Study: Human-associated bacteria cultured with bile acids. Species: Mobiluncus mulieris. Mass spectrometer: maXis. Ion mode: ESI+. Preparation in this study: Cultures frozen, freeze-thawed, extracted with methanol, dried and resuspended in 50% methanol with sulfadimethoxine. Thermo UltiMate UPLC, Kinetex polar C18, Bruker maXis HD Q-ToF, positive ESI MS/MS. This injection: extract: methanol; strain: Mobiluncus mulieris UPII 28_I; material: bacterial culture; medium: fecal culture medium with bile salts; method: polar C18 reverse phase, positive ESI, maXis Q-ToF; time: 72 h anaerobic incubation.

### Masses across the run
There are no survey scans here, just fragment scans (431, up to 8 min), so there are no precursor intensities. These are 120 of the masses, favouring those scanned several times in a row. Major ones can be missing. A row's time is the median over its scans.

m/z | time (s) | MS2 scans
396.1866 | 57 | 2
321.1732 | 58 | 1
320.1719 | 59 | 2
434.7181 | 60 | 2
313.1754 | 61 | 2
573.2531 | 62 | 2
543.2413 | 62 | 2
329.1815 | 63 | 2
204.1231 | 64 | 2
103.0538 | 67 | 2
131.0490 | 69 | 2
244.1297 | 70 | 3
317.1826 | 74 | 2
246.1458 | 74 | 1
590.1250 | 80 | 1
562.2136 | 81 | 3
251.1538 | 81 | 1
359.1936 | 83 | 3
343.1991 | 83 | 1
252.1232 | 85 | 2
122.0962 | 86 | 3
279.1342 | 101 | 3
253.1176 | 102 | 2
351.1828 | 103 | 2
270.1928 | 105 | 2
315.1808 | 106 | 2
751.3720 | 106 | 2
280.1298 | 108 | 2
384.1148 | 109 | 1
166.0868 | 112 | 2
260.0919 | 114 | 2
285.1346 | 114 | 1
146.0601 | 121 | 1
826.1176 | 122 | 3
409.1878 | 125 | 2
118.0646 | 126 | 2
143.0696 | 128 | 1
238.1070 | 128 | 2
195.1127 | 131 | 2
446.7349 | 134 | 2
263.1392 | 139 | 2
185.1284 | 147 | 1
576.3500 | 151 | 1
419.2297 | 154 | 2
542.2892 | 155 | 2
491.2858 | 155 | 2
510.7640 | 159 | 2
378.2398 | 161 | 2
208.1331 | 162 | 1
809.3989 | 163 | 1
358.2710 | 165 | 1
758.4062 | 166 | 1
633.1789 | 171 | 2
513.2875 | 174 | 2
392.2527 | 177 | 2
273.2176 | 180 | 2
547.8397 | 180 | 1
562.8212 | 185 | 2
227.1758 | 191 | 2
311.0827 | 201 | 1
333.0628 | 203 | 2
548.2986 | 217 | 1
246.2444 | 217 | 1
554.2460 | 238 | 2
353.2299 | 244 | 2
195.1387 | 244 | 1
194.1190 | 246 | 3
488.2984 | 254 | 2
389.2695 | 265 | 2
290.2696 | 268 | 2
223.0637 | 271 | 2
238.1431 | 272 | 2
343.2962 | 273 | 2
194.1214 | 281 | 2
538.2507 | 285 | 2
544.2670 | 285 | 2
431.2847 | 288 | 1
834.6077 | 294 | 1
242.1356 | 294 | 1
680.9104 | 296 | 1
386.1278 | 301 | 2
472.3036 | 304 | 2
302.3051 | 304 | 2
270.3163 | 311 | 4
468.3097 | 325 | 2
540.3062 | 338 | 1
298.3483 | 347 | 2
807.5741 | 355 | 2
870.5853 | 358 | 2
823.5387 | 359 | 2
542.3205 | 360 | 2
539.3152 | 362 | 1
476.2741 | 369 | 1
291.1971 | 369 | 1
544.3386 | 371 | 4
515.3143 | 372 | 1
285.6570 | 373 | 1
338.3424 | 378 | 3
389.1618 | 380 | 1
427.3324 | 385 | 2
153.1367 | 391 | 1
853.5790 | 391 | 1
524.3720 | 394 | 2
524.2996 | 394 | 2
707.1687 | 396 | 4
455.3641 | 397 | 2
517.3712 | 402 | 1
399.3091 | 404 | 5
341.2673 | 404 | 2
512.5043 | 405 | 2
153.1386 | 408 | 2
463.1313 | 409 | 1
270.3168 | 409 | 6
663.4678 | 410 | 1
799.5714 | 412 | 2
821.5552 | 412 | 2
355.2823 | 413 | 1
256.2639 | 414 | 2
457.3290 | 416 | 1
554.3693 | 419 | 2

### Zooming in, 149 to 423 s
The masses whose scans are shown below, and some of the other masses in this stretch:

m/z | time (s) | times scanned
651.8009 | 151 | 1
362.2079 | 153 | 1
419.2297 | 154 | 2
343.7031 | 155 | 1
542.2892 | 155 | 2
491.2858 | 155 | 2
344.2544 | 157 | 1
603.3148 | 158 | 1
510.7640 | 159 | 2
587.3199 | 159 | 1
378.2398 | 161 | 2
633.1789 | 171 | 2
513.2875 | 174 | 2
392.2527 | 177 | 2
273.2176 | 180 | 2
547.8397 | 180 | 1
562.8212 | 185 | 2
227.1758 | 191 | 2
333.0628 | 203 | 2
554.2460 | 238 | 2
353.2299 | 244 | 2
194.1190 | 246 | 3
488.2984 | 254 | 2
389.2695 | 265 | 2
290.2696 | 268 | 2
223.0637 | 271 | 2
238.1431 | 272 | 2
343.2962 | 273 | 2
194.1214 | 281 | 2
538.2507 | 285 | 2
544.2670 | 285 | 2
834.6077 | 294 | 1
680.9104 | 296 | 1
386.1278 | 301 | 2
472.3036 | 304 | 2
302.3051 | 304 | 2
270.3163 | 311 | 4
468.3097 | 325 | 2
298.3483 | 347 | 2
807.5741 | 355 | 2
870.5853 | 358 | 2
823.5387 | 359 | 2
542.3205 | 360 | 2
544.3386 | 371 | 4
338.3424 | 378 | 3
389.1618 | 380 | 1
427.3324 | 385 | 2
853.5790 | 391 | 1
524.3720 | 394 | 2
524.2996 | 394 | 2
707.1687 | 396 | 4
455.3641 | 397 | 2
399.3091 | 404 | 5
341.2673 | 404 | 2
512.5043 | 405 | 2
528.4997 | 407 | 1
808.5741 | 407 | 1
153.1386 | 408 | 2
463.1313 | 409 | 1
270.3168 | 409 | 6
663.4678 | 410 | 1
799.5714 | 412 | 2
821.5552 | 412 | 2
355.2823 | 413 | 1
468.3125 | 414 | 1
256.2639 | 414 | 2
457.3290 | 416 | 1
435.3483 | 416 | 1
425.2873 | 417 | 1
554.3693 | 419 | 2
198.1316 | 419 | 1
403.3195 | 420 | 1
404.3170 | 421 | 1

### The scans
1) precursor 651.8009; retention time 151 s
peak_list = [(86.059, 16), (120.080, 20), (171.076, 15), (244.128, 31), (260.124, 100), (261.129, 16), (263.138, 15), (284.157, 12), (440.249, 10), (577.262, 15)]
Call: By mass alone: 171.076 C7H11N2O3+, 120.080 C8H10N+. Possible markers: 120.080 (phenylalanine immonium). No formula scored well. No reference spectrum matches.

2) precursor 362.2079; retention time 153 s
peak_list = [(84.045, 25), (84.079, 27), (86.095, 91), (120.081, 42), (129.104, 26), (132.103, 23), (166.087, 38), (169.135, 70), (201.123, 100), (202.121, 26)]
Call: Likely formula C19H27N3O4 ([M+H]+, ion C19H28N3O4+).

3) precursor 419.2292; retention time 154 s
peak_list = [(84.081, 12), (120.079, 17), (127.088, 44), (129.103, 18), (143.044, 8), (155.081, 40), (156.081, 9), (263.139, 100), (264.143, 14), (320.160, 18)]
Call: Likely formula C21H30N4O5 ([M+H]+, ion C21H31N4O5+).

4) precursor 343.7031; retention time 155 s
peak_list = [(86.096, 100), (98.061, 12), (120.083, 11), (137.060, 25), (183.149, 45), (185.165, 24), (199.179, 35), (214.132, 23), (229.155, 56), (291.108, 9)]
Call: By mass alone: 137.060 C8H9O2+, 86.096 C5H12N+. Possible markers: 86.096 (leucine or isoleucine immonium). No formula scored well. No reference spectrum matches.

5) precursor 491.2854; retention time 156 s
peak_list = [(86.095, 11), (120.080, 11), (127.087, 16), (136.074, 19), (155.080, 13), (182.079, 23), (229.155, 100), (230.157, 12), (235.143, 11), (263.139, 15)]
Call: Composition C25H39N4O6+; not identified further. This scan alone may not settle the call.

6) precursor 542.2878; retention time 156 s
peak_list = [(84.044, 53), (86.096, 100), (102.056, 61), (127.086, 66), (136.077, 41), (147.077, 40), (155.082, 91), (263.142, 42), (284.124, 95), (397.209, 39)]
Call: By mass alone: 127.086 C6H11N2O+, 86.096 C5H12N+, 84.044 C4H6NO+. Possible markers: 86.096 (leucine or isoleucine immonium), 84.044 (glutamate or glutamine fragment). No formula scored well. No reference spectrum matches.

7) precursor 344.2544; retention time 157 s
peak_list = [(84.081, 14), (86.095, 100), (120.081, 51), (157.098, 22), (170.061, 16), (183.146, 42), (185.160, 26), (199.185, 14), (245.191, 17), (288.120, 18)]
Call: Best ion formula, uncertain: C17H34N3O4+.

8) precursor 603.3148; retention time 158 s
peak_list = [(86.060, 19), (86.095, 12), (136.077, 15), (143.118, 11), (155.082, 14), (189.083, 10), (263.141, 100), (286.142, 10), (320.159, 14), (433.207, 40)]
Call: Likely formula C29H42N6O8 ([M+H]+, ion C29H43N6O8+). This scan alone may not settle the call.
Fragment ions:
- m/z 86.060 C4H8NO+
- m/z 86.095 C5H12N+
- m/z 143.118 C7H15N2O+
- m/z 263.141 C17H17N3+•
- m/z 320.159 C16H22N3O4+
- m/z 433.207 C21H29N4O6+

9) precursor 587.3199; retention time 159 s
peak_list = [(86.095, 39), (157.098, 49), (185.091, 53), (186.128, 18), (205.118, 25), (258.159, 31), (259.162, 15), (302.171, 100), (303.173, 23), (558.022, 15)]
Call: Likely formula C29H42N6O7 ([M+H]+, ion C29H43N6O7+). This scan alone may not settle the call.
Fragment ions:
- m/z 185.091 C8H13N2O3+
- m/z 186.128 C13H16N+
- m/z 205.118 C8H17N2O4+
- m/z 258.159 C15H20N3O+
- m/z 302.171 C13H24N3O5+

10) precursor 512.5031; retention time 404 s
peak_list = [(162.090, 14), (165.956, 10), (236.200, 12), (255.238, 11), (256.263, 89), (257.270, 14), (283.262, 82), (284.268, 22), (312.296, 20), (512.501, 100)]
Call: Best ion formula, uncertain: C32H66NO3+.
Fragment ions:
- m/z 236.200 C15H26NO+
- m/z 256.263 C16H34NO+
- m/z 283.262 C18H35O2+
- m/z 512.501 C32H66NO3+ (precursor)

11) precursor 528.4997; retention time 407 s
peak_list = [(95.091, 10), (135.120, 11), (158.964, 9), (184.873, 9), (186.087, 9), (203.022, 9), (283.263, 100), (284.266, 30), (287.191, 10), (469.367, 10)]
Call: Best ion formula, uncertain: C32H66NO4+.
Fragment ions:
- m/z 283.263 C18H35O2+
Candidates for C32H62O4 [M+NH4]+, with the chance of each:
- 4-tetradecanoyloxybutyl tetradecanoate, CCCCCCCCCCCCCC(=O)OCCCCOC(=O)CCCCCCCCCCCCC 6%
- 5-tetradecanoyloxyoctadecanoic acid, CCCCCCCCCCCCCC(=O)OC(CCCCCCCCCCCCC)CCCC(=O)O 5%
- 4-tetradecanoyloxyoctadecanoic acid, CCCCCCCCCCCCCCC(CCC(=O)O)OC(=O)CCCCCCCCCCCCC 4%
- 3-tetradecanoyloxybutyl tetradecanoate, CCCCCCCCCCCCCC(=O)OCCC(C)OC(=O)CCCCCCCCCCCCC 3%
- diundecan-6-yl decanedioate, CCCCCC(CCCCC)OC(=O)CCCCCCCCC(=O)OC(CCCCC)CCCCC 3%
- something else 79%

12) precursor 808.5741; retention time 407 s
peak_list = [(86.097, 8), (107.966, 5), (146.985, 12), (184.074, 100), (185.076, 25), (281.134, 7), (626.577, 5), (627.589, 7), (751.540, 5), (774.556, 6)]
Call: Likely formula C42H82NO11P ([M+H]+, ion C42H83NO11P+). This scan alone may not settle the call.
Fragment ions:
- m/z 86.097 C5H12N+
- m/z 627.589 C39H79O5+
Candidates, with the chance of each:
- CCCCCCCCCCCCCCCC(=O)OCC(COP(=O)([O-])OCC[N+](C)(C)C)OC(=O)CCCCCCCC1OOC(CCCCCCCC)O1 as [M+H]+ 31%
- CCCCCCCCCCCCCCCC(=O)OCC(COP(=O)(O)OCC[N+](C)(C)C)OC(=O)CCCCCCCC1OOOC1CCCCCCCC as [M]+ 6%
- something else 63%

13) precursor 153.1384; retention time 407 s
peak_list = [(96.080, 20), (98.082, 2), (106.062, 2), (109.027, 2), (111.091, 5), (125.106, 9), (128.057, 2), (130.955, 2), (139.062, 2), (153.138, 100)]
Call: Composition C9H17N2+; not identified further. Likely class: Azepanes. This scan alone may not settle the call.
Fragment ions:
- m/z 96.080 C6H10N+ (C3H7N lost)
- m/z 111.091 C6H11N2+ (C3H6 lost)
- m/z 153.138 C9H17N2+ (precursor)

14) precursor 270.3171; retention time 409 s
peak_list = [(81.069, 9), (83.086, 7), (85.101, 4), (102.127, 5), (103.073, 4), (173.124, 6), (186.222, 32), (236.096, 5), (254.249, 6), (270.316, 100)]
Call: By mass alone: 85.101 C6H13+. No formula scored well. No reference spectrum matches.

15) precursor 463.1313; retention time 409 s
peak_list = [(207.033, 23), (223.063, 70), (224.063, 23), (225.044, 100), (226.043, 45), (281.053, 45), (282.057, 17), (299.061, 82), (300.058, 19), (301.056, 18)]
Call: No formula scored well. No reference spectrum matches.

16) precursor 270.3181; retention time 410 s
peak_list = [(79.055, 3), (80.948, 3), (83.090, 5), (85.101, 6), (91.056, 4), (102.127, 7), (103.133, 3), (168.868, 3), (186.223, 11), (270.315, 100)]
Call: No formula scored well. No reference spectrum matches.

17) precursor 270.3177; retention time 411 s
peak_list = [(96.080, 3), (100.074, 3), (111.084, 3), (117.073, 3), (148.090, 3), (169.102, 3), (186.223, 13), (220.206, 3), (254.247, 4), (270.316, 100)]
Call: No formula scored well. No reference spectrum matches.

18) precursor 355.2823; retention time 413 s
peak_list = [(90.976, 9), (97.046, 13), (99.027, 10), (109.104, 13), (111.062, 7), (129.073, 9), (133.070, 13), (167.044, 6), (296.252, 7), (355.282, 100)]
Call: No formula scored well. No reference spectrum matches.

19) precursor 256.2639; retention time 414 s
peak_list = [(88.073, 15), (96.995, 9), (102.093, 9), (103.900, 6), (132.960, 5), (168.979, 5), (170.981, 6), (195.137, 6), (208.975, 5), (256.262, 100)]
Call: Best ion formula, uncertain: C16H34NO+.

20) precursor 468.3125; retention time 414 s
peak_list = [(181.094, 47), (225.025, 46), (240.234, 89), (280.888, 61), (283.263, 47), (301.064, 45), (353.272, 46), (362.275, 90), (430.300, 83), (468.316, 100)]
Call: No formula scored well. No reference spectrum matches.

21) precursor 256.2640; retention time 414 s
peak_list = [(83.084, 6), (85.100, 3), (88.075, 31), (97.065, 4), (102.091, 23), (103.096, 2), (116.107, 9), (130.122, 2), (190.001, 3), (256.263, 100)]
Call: [M+H]+ of C16H33NO; probably Palmitamide, CCCCCCCCCCCCCCCC(N)=O or a near isomer.
Fragment ions:
- m/z 85.100 C6H13+
- m/z 88.075 C4H10NO+
- m/z 97.065 C6H9O+
- m/z 102.091 C5H12NO+
- m/z 116.107 C6H14NO+
- m/z 130.122 C7H16NO+
- m/z 256.263 C16H34NO+ (precursor)

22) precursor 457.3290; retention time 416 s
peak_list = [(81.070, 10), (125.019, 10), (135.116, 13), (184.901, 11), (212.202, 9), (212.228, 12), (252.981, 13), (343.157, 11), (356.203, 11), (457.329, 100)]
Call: Best ion formula, uncertain: C27H46NaO4+. This ion alone may not settle the call.

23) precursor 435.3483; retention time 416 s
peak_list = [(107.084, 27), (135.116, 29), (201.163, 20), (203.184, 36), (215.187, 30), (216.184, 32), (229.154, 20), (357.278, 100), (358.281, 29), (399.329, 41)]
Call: Best ion formula, uncertain: C27H47O4+. Much of the strong signal is not assigned to this ion.

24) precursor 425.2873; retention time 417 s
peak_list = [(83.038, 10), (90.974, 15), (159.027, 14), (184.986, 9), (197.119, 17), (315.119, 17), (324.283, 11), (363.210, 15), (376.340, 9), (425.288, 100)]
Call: Best ion formula, uncertain: C22H42NaO6+. This scan alone may not settle the call.

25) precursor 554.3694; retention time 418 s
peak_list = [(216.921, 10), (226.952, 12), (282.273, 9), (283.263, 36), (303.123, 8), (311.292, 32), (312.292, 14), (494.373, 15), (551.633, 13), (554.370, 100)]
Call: Best ion formula, uncertain: C30H52NO8+.

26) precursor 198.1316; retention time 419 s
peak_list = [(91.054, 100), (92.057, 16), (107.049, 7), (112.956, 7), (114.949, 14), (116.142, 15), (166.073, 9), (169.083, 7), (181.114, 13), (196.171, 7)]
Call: No formula scored well. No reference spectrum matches.

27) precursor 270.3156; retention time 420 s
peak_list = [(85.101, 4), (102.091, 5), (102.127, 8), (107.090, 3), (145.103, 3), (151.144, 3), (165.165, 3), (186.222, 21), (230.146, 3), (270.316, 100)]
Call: Composition C18H40N+; not identified further.

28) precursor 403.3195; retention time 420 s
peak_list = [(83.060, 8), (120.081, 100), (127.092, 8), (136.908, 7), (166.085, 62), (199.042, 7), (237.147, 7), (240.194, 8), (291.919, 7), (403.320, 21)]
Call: By mass alone: 120.081 C8H10N+, 83.060 C4H7N2+. Possible markers: 120.081 (phenylalanine immonium). No formula scored well. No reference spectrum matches.

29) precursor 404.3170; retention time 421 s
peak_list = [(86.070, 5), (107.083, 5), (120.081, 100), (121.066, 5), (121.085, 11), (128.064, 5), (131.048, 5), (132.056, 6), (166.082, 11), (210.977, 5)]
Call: Composition C25H42NO3+; not identified further.

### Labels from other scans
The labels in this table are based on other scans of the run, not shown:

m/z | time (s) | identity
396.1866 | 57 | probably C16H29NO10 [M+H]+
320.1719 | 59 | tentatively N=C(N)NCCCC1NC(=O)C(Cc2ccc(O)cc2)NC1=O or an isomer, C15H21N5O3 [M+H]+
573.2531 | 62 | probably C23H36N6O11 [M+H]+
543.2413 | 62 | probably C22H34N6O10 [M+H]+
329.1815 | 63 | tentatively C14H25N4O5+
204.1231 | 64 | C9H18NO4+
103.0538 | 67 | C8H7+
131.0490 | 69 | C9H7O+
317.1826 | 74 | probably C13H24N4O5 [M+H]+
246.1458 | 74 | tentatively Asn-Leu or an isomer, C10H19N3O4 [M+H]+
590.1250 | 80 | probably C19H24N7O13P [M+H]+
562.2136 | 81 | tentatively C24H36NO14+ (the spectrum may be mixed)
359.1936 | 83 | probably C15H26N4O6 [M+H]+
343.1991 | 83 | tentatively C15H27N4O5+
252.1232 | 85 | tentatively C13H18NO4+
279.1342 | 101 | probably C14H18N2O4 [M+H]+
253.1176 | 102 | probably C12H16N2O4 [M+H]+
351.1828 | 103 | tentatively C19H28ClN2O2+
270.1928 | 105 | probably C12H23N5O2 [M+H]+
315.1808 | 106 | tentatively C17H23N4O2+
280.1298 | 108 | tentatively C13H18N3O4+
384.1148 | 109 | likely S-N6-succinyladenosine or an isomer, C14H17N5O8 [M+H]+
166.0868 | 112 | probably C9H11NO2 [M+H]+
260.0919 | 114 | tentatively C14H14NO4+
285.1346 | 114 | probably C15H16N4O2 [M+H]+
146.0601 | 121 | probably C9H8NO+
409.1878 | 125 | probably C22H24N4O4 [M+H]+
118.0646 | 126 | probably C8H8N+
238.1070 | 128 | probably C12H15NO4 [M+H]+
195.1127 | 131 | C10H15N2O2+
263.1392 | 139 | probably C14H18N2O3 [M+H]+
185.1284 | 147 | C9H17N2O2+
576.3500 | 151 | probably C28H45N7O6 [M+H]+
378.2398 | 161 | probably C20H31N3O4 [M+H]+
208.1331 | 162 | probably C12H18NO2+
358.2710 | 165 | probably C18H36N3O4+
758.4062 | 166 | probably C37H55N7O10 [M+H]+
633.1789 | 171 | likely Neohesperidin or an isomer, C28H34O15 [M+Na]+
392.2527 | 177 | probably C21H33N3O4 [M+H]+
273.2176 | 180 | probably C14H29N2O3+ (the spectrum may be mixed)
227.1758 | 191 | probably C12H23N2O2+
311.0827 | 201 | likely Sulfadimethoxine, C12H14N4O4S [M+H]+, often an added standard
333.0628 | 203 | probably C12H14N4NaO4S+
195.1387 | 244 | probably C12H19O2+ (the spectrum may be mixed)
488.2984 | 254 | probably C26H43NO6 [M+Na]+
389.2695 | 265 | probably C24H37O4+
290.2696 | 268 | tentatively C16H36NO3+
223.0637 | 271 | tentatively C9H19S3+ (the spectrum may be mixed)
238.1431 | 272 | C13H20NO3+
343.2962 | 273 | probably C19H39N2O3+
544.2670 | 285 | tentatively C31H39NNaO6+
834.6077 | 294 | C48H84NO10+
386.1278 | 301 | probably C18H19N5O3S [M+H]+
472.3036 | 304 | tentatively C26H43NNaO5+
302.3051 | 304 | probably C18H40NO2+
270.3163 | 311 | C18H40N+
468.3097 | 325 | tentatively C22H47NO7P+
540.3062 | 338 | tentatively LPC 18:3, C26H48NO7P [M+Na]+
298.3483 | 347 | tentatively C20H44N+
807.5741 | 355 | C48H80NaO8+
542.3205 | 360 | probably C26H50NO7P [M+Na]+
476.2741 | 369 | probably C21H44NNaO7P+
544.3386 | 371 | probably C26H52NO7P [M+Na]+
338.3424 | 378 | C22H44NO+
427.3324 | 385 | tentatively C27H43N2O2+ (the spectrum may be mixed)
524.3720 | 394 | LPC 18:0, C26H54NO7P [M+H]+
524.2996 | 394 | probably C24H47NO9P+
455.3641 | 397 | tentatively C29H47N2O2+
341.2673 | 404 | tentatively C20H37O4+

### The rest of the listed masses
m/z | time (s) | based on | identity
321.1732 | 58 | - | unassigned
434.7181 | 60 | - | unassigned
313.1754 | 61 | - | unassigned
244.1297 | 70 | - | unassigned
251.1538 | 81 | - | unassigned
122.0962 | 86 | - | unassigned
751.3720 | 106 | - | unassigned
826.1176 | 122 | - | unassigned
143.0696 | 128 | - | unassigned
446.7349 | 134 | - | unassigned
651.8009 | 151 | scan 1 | unassigned
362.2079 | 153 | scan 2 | probably C19H27N3O4 [M+H]+
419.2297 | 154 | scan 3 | probably C21H30N4O5 [M+H]+
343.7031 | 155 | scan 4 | unassigned
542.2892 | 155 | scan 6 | unassigned
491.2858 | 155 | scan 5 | probably C25H39N4O6+
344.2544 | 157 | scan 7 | tentatively C17H34N3O4+
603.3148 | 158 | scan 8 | probably C29H42N6O8 [M+H]+
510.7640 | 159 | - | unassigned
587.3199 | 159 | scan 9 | probably C29H42N6O7 [M+H]+
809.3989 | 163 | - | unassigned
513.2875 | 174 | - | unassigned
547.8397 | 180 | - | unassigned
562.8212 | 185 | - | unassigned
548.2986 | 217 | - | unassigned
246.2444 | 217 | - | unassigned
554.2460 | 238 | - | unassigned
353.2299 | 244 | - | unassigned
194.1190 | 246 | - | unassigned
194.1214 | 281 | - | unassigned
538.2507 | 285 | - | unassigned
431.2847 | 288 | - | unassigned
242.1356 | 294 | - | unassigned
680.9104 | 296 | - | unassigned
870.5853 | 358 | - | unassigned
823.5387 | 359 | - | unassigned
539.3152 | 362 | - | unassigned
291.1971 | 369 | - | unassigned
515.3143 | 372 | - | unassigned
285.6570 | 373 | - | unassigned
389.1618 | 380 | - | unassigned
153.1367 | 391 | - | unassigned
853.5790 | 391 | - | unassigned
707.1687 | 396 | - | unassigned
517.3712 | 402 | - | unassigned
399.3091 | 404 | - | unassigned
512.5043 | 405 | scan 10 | tentatively C32H66NO3+
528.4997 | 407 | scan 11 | tentatively C32H66NO4+
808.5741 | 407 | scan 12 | probably C42H82NO11P [M+H]+
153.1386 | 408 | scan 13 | probably C9H17N2+
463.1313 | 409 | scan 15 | unassigned
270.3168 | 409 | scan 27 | probably C18H40N+
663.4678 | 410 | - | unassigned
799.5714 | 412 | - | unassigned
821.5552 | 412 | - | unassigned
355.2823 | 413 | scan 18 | unassigned
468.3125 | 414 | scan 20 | unassigned
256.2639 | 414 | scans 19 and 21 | likely Palmitamide or an isomer, C16H33NO [M+H]+, usually a lab contaminant
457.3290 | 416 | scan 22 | tentatively C27H46NaO4+
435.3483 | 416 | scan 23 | tentatively C27H47O4+ (the spectrum may be mixed)
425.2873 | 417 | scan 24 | tentatively C22H42NaO6+
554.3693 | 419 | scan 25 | tentatively C30H52NO8+
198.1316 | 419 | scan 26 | unassigned
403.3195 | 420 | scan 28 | unassigned
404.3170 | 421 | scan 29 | probably C25H42NO3+